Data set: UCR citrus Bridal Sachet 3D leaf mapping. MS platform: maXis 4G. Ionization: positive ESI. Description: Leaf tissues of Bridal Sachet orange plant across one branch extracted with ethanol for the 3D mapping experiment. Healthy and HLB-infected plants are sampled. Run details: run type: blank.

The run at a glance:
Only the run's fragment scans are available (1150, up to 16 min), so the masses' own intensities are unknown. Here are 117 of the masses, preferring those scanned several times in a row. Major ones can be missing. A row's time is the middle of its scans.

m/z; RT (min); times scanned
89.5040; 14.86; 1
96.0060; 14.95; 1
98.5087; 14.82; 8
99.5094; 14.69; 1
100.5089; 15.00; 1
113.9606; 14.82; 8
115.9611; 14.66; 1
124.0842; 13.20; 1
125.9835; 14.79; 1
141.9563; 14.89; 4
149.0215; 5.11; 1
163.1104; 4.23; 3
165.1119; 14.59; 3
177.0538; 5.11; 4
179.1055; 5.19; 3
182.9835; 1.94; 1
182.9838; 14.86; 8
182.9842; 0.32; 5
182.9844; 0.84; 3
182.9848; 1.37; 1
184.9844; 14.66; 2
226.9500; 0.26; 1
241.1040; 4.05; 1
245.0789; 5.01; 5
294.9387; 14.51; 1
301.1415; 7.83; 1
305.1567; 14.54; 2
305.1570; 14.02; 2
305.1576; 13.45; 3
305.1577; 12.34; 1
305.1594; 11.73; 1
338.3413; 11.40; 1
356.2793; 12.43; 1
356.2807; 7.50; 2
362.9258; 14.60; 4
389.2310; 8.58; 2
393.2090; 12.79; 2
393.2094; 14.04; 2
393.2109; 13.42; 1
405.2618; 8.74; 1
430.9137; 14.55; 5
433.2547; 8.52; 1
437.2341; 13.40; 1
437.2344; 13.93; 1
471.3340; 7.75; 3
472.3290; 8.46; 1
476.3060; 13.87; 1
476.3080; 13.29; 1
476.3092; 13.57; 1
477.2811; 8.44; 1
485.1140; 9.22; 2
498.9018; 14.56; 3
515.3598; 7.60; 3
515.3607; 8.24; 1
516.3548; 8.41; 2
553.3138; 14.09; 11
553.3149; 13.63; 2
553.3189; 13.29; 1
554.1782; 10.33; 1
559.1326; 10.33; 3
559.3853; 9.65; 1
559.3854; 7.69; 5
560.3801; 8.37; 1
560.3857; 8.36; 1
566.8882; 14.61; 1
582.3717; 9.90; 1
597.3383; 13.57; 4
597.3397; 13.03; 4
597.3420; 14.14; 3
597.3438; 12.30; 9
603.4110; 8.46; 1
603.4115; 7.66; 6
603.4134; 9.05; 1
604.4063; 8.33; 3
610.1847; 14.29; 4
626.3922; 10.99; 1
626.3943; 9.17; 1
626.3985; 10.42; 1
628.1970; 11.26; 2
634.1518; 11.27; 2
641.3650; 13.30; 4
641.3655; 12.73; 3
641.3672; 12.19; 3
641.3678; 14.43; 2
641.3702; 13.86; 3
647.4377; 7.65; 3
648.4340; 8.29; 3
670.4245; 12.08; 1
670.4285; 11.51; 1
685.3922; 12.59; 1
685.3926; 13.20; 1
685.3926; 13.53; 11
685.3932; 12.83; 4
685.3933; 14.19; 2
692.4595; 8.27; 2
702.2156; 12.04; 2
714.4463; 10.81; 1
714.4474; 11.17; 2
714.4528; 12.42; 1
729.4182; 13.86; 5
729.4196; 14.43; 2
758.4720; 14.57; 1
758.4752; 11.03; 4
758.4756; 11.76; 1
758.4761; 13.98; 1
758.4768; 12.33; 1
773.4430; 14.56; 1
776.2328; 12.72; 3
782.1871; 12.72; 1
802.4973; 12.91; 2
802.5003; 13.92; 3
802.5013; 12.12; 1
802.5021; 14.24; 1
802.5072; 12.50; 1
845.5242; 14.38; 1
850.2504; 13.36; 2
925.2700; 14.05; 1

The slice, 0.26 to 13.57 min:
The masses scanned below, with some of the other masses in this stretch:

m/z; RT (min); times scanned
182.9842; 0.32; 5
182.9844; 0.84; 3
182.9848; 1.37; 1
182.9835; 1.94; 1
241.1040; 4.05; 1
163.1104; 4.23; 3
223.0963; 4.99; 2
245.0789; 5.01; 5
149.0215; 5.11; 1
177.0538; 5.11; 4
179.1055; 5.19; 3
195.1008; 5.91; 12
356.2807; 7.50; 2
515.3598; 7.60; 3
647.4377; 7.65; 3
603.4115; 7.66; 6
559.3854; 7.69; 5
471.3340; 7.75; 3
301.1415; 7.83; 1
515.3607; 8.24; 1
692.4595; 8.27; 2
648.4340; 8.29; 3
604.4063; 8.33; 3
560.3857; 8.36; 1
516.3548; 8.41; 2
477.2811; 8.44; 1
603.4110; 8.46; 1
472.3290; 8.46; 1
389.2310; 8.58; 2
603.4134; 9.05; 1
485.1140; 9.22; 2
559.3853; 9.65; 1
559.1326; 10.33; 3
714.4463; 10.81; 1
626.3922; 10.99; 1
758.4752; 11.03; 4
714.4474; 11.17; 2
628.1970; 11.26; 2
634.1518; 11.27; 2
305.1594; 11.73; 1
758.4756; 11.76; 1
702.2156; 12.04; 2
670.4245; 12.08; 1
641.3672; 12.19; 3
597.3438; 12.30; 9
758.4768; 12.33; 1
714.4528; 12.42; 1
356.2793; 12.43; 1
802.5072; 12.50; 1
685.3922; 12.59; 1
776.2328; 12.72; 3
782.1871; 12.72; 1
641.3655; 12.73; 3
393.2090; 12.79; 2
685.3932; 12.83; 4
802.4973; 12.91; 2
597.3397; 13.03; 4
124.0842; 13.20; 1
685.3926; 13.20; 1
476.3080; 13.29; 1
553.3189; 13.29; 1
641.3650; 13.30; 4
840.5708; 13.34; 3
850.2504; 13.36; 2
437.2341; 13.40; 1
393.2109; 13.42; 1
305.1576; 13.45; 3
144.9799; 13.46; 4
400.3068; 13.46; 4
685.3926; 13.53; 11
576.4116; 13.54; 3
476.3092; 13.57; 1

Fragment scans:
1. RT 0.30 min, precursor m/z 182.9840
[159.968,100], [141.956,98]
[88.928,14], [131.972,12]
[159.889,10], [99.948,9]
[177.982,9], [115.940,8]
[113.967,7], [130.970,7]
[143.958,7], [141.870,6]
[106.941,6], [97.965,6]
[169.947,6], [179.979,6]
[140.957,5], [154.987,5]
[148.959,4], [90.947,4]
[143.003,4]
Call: Reads as inorganic or metal-containing ion. (p = 0.80)

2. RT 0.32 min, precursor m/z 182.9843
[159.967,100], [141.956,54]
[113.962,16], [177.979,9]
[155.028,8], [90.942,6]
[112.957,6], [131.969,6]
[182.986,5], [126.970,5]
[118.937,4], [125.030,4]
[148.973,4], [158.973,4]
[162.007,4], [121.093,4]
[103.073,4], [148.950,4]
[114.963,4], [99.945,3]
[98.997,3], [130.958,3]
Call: Reads as inorganic or metal-containing ion. (p = 0.80)

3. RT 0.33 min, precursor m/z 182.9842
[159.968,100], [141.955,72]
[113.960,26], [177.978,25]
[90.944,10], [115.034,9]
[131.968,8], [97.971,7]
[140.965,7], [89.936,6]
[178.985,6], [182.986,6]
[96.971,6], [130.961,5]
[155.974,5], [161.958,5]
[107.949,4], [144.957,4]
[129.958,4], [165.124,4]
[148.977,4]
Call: Reads as inorganic or metal-containing ion. (p = 0.80)

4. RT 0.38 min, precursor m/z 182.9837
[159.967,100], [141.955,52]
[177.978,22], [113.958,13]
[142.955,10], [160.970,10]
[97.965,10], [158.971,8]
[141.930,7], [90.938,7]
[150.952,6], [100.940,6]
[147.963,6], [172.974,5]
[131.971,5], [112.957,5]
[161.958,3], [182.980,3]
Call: Reads as inorganic or metal-containing ion. (p = 0.80)

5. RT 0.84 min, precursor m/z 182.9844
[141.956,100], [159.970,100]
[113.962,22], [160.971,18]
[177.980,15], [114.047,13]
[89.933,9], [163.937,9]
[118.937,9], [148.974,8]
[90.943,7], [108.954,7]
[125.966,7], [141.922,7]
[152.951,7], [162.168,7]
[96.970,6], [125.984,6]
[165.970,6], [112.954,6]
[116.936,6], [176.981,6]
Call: Reads as inorganic or metal-containing ion. (p = 0.80)

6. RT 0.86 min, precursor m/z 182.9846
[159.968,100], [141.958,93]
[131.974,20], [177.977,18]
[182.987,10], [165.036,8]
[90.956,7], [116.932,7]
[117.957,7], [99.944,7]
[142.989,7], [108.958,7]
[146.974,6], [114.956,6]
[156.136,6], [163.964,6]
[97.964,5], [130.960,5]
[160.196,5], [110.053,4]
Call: Reads as inorganic or metal-containing ion. (p = 0.80)

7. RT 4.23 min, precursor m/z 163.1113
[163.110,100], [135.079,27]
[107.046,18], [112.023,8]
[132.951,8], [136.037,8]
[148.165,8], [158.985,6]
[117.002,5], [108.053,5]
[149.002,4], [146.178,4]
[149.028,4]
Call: The ion is C11H15O+. A better scan would help confirm this.

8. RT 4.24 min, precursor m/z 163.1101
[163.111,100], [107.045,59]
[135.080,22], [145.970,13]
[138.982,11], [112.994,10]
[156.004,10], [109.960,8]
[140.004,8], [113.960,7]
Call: The ion is C11H15O+. A better scan would help confirm this.

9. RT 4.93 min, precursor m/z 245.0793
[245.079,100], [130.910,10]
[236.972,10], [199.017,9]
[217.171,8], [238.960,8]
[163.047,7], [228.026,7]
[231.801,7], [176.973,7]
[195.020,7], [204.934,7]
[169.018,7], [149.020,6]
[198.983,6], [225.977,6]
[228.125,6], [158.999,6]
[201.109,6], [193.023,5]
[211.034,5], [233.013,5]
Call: The ion is C12H14NaO4+. Another ion of the same compound would help confirm this.

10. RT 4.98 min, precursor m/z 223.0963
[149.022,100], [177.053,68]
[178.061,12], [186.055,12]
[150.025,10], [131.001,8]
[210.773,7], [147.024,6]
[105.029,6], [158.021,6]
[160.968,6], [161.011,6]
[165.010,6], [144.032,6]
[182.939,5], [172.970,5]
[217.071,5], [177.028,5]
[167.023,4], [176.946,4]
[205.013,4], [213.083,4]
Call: Likely Diethyl phthalate, CCOC(=O)c1ccccc1C(=O)OCC (C12H14O4, [M+H]+). A better scan would help confirm this. (p = 0.75).
Ranked candidates for C12H14O4 [M+H]+:
Diethyl phthalate, CCOC(=O)c1ccccc1C(=O)OCC, p=0.75
3,3-diethoxy-2-benzofuran-1-one, CCOC1(OCC)OC(=O)c2ccccc21, p=0.06
other, p=0.19
Assigned peaks:
149.022 C8H5O3+ (C4H10O lost)
177.053 C10H9O3+ (C2H6O lost)

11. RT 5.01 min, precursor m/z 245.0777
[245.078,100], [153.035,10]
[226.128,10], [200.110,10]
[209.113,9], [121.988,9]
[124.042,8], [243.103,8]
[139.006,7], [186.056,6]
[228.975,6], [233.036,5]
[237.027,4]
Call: Comes out with scan 10, and together they fit one molecule, C12H14O4, as [M+H]+ there and [M+Na]+ here. So this ion is probably C12H14NaO4+.

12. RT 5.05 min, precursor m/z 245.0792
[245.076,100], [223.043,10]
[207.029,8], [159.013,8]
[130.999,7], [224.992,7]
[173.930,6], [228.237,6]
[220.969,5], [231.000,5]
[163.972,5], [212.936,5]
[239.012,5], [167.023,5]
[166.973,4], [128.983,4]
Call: Comes out with scan 10, and together they fit one molecule, C12H14O4, as [M+H]+ there and [M+Na]+ here. That would make the ion C12H14NaO4+.

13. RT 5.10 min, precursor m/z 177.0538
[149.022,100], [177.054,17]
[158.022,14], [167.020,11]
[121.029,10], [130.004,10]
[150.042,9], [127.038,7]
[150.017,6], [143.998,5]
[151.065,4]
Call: The ion is C10H9O3+. A better scan would help confirm this. (p = 0.93).
Ranked candidates:
Dimethyl phthalate, COC(=O)c1ccccc1C(=O)OC as [M+H-H2O]+, p=0.21
1a-methyl-7aH-oxireno[2,3-b]chromen-7-one, CC12Oc3ccccc3C(=O)C1O2 as [M+H]+, p=0.04
other, p=0.75
Assigned peaks:
121.029 C7H5O2+ (C3H4O lost)
127.038 C6H7O3+ (C4H2 lost)
149.022 C8H5O3+ (C2H4 lost)
177.054 C10H9O3+ (precursor)

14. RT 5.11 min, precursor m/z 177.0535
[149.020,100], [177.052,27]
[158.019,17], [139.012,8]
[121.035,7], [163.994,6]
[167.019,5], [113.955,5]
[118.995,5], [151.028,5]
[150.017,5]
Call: The ion is C10H9O3+. A better scan would help confirm this. Much of the strong signal is not assigned to this ion.

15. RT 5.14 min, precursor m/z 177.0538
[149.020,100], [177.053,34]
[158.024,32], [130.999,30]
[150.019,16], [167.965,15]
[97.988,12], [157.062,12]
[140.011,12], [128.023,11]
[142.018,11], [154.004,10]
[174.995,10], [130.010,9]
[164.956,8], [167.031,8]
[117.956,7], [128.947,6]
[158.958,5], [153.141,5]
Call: The ion is C10H9O3+. A better scan would help confirm this. Much of the strong signal is not assigned to this ion.

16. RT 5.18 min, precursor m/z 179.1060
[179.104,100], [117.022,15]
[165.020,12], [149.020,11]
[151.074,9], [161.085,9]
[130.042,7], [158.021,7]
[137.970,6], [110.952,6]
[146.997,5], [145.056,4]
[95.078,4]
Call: Best ion formula, uncertain: C11H15O2+. A better scan would help confirm this.

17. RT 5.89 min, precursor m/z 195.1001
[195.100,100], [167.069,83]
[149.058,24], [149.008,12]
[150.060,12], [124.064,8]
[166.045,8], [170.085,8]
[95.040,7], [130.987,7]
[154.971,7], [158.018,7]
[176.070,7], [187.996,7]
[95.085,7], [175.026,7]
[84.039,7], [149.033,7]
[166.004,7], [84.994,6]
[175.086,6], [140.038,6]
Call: Likely formula C11H14O3 ([M+H]+, ion C11H15O3+). A better scan would help confirm this. (p = 0.84).
Ranked candidates for C11H14O3 [M+H]+:
Butyl paraben, CCCCOC(=O)c1ccc(O)cc1, p=0.21
other, p=0.79
Assigned peaks:
95.085 C7H11+
149.058 C9H9O2+ (C2H6O lost)
167.069 C9H11O3+ (C2H4 lost)
195.100 C11H15O3+ (precursor)

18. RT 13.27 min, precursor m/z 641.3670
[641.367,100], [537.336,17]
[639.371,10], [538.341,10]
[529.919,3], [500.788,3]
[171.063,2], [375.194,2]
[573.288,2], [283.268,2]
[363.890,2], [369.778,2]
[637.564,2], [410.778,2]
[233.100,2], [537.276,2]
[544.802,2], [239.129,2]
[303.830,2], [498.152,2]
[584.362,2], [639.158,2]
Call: The ion is C32H58KO10+. Another ion of the same compound would help confirm this.

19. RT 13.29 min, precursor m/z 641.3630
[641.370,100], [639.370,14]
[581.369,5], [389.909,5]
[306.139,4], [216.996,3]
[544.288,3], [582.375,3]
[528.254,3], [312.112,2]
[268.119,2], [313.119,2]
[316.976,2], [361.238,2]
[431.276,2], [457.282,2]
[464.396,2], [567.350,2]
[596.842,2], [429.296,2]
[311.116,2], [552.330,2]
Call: The ion is C32H58KO10+. Another ion of the same compound would help confirm this.

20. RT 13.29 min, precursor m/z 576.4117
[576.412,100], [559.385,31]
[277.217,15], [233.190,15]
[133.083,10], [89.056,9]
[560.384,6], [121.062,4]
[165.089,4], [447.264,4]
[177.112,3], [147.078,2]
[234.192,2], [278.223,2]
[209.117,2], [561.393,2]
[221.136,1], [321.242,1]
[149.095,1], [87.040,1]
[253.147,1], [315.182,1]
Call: Likely Anapoe-X-114, CC(C)(C)CC(C)(C)c1ccc(OCCOCCOCCOCCOCCOCCOCCOCCO)cc1 (C30H54O9, [M+NH4]+). (p = 0.75). Likely class: Benzene and substituted derivatives.
Ranked candidates for C30H54O9 [M+NH4]+:
Anapoe-X-114, CC(C)(C)CC(C)(C)c1ccc(OCCOCCOCCOCCOCCOCCOCCOCCO)cc1, p=0.75
CCCCCCCCc1ccc(OCCOCCOCCOCCOCCOCCOCCOCCO)cc1, p=0.04
other, p=0.21
Assigned peaks:
209.117 C12H17O3+
221.136 C10H21O5+
559.385 C30H55O9+ (NH3 lost)
576.412 C30H58NO9+ (precursor)

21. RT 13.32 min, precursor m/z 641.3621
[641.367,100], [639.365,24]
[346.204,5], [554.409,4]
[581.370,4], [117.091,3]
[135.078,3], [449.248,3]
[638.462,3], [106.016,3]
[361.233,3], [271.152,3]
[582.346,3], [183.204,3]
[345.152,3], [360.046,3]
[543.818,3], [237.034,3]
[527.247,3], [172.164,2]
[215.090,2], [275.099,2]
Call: The ion is C32H58KO10+. Another ion of the same compound would help confirm this.

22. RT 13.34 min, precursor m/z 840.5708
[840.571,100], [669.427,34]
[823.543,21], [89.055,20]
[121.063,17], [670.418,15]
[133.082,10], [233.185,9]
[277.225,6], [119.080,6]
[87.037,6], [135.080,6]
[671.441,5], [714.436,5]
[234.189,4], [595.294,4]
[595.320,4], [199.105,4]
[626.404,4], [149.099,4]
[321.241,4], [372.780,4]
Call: The ion is C42H82NO15+. A better scan would help confirm this. (p = 0.97).
Assigned peaks:
135.080 C9H11O+
321.241 C20H33O3+
626.404 C30H60NO12+
823.543 C42H79O15+ (NH3 lost)
840.571 C42H82NO15+ (precursor)

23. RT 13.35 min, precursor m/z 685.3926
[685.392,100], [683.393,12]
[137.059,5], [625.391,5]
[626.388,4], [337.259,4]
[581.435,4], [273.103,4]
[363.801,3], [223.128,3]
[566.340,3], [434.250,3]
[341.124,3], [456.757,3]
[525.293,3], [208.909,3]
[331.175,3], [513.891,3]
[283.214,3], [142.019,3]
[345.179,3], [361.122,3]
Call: The ion is C34H62KO11+. Another ion of the same compound would help confirm this.

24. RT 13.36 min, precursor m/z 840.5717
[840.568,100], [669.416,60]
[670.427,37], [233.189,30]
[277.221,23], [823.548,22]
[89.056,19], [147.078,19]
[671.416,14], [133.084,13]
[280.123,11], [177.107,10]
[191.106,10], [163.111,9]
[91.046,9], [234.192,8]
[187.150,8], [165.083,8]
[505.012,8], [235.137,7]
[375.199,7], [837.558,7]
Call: The ion is C42H82NO15+. A better scan would help confirm this.

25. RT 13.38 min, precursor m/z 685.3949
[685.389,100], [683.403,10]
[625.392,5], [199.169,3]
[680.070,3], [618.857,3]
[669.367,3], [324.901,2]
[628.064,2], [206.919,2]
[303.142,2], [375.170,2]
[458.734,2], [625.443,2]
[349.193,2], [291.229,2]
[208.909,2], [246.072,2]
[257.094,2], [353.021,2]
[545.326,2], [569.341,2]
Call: The ion is C34H62KO11+. Another ion of the same compound would help confirm this.

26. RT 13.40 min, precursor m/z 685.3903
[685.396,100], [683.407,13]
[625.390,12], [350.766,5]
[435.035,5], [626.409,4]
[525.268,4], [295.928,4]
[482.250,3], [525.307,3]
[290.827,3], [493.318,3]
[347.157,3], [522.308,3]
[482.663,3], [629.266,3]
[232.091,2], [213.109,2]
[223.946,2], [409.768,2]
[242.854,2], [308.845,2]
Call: The ion is C34H62KO11+. Another ion of the same compound would help confirm this.

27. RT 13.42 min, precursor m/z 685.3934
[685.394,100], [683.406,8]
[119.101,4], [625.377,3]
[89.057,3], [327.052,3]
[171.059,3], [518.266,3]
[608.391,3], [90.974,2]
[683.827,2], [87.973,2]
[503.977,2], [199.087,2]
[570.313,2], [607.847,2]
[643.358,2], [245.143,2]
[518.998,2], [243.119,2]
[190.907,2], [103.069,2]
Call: The ion is C34H62KO11+. Another ion of the same compound would help confirm this.

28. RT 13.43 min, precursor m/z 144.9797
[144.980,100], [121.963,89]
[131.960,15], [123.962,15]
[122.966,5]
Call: Reads as inorganic or metal-containing ion. A better scan would help confirm this. (p = 0.71)

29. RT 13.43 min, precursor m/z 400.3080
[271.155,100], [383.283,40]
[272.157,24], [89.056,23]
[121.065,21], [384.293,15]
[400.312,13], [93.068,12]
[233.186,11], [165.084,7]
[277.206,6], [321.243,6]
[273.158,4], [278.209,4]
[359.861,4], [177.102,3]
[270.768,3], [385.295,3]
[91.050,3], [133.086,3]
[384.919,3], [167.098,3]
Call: The ion is C22H42NO5+. A better scan would help confirm this. (p = 0.97).
Assigned peaks:
93.068 C7H9+
271.155 C14H23O5+
321.243 C20H33O3+

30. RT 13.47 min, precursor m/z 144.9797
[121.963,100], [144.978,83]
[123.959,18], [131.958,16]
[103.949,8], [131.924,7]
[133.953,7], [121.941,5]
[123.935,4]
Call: Reads as inorganic or metal-containing ion. A better scan would help confirm this. (p = 0.77)

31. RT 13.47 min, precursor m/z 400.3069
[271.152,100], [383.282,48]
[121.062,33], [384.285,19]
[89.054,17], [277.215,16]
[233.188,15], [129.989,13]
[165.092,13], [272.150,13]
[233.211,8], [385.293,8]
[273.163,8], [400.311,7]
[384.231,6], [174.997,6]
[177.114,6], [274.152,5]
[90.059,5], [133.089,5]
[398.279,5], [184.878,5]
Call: [M+NH4]+ of C22H38O5; best candidate, uncertain: Triton X-45(n=4), CC(C)(C)CC(C)(C)c1ccc(OCCOCCOCCOCCO)cc1. (p = 0.52). Likely class: Benzene and substituted derivatives. A better scan would help confirm this.
Ranked candidates for C22H38O5 [M+NH4]+:
Triton X-45(n=4), CC(C)(C)CC(C)(C)c1ccc(OCCOCCOCCOCCO)cc1, p=0.52
other, p=0.48
Assigned peaks:
233.211 C13H29O3+
271.152 C14H23O5+
272.150 C13H22NO5+

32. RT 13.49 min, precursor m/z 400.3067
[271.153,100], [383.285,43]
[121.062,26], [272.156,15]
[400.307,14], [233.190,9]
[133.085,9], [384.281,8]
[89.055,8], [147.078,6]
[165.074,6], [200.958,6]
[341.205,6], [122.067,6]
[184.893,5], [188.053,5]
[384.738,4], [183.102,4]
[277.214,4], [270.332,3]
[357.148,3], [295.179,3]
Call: [M+NH4]+ of C22H38O5; best candidate, uncertain: Triton X-45(n=4), CC(C)(C)CC(C)(C)c1ccc(OCCOCCOCCOCCO)cc1. (p = 0.52). Likely class: Benzene and substituted derivatives. A better scan would help confirm this.
Ranked candidates for C22H38O5 [M+NH4]+:
Triton X-45(n=4), CC(C)(C)CC(C)(C)c1ccc(OCCOCCOCCOCCO)cc1, p=0.52
other, p=0.48
Assigned peaks:
165.074 C6H13O5+
271.153 C14H23O5+
400.307 C22H42NO5+ (precursor)

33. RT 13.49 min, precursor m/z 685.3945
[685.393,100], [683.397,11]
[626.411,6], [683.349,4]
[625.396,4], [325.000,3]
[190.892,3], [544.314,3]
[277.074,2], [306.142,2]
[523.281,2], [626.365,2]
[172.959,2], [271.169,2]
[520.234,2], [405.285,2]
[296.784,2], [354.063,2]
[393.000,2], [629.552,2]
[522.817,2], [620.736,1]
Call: The ion is C34H62KO11+. Another ion of the same compound would help confirm this.

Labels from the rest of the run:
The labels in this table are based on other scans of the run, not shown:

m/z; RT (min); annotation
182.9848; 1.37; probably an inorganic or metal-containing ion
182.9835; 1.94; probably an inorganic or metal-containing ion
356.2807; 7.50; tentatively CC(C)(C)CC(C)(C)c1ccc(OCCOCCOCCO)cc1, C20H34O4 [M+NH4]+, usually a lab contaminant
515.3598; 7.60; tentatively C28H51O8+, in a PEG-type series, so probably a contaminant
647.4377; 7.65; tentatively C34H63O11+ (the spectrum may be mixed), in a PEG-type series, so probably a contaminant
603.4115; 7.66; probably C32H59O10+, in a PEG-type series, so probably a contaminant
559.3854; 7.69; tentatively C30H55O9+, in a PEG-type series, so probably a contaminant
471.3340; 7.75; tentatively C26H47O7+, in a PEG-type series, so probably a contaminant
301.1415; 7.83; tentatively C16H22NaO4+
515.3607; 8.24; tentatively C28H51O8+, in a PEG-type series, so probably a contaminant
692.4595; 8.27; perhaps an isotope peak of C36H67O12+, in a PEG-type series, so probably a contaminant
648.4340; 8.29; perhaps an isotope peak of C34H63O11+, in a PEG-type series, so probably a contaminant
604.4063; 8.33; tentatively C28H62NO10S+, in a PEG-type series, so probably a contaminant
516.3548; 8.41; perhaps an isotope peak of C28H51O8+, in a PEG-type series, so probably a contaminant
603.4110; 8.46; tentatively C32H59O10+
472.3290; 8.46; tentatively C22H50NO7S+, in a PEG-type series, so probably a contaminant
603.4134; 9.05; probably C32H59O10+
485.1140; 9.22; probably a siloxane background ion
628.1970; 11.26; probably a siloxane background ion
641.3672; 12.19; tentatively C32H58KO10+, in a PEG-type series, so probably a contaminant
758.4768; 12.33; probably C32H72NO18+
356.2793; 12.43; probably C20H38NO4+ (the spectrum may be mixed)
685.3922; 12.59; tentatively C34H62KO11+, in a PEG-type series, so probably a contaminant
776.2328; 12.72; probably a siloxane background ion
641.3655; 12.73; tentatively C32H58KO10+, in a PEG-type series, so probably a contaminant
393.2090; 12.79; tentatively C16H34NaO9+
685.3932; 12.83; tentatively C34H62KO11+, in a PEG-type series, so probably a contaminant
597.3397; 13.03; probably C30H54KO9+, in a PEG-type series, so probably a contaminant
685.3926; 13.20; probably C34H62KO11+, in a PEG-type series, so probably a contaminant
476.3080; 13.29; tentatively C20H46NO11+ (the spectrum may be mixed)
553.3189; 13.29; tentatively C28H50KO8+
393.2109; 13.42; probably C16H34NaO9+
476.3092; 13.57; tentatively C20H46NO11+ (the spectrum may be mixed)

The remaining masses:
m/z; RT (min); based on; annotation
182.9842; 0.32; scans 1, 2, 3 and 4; probably an inorganic or metal-containing ion
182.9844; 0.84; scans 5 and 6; probably an inorganic or metal-containing ion
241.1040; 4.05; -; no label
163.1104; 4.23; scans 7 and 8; probably C11H15O+
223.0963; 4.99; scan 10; likely Diethyl phthalate, C12H14O4 [M+H]+, usually a lab contaminant
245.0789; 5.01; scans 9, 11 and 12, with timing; probably [M+Na]+ of the molecule that gives 223.0963 (likely Diethyl phthalate), usually a lab contaminant
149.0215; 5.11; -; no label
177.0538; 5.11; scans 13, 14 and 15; probably C10H9O3+
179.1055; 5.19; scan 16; tentatively C11H15O2+
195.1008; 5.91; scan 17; probably C11H14O3 [M+H]+
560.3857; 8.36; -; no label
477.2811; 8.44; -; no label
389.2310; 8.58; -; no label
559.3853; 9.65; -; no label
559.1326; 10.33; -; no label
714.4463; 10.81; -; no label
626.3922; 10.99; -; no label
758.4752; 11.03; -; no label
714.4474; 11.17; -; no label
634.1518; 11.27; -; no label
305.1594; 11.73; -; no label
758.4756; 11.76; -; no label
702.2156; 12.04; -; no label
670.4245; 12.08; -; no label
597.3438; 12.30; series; probably an ethoxylated polymer, in a series 44.026 Da apart in neutral mass
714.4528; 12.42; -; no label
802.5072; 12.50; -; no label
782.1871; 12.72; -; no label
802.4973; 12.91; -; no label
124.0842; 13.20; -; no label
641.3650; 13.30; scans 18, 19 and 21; probably C32H58KO10+, in a PEG-type series, so probably a contaminant
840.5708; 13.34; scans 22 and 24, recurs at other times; probably C42H82NO15+ (perhaps background, or a peak's tail)
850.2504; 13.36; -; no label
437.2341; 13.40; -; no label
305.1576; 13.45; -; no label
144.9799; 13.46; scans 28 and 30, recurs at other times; probably an inorganic or metal-containing ion (perhaps background, or a peak's tail)
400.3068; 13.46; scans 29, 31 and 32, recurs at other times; tentatively Triton X-45(n=4), C22H38O5 [M+NH4]+, usually a lab contaminant (perhaps background, or a peak's tail)
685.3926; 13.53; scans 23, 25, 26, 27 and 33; probably C34H62KO11+, in a PEG-type series, so probably a contaminant
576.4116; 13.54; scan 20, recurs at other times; likely Anapoe-X-114, C30H54O9 [M+NH4]+, usually a lab contaminant (perhaps background, or a peak's tail)

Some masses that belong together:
- At 4.99 min, 2 masses probably come from one molecule, likely Diethyl phthalate (C12H14O4), usually a lab contaminant: 223.0963 [M+H]+ and 245.0789 [M+Na]+.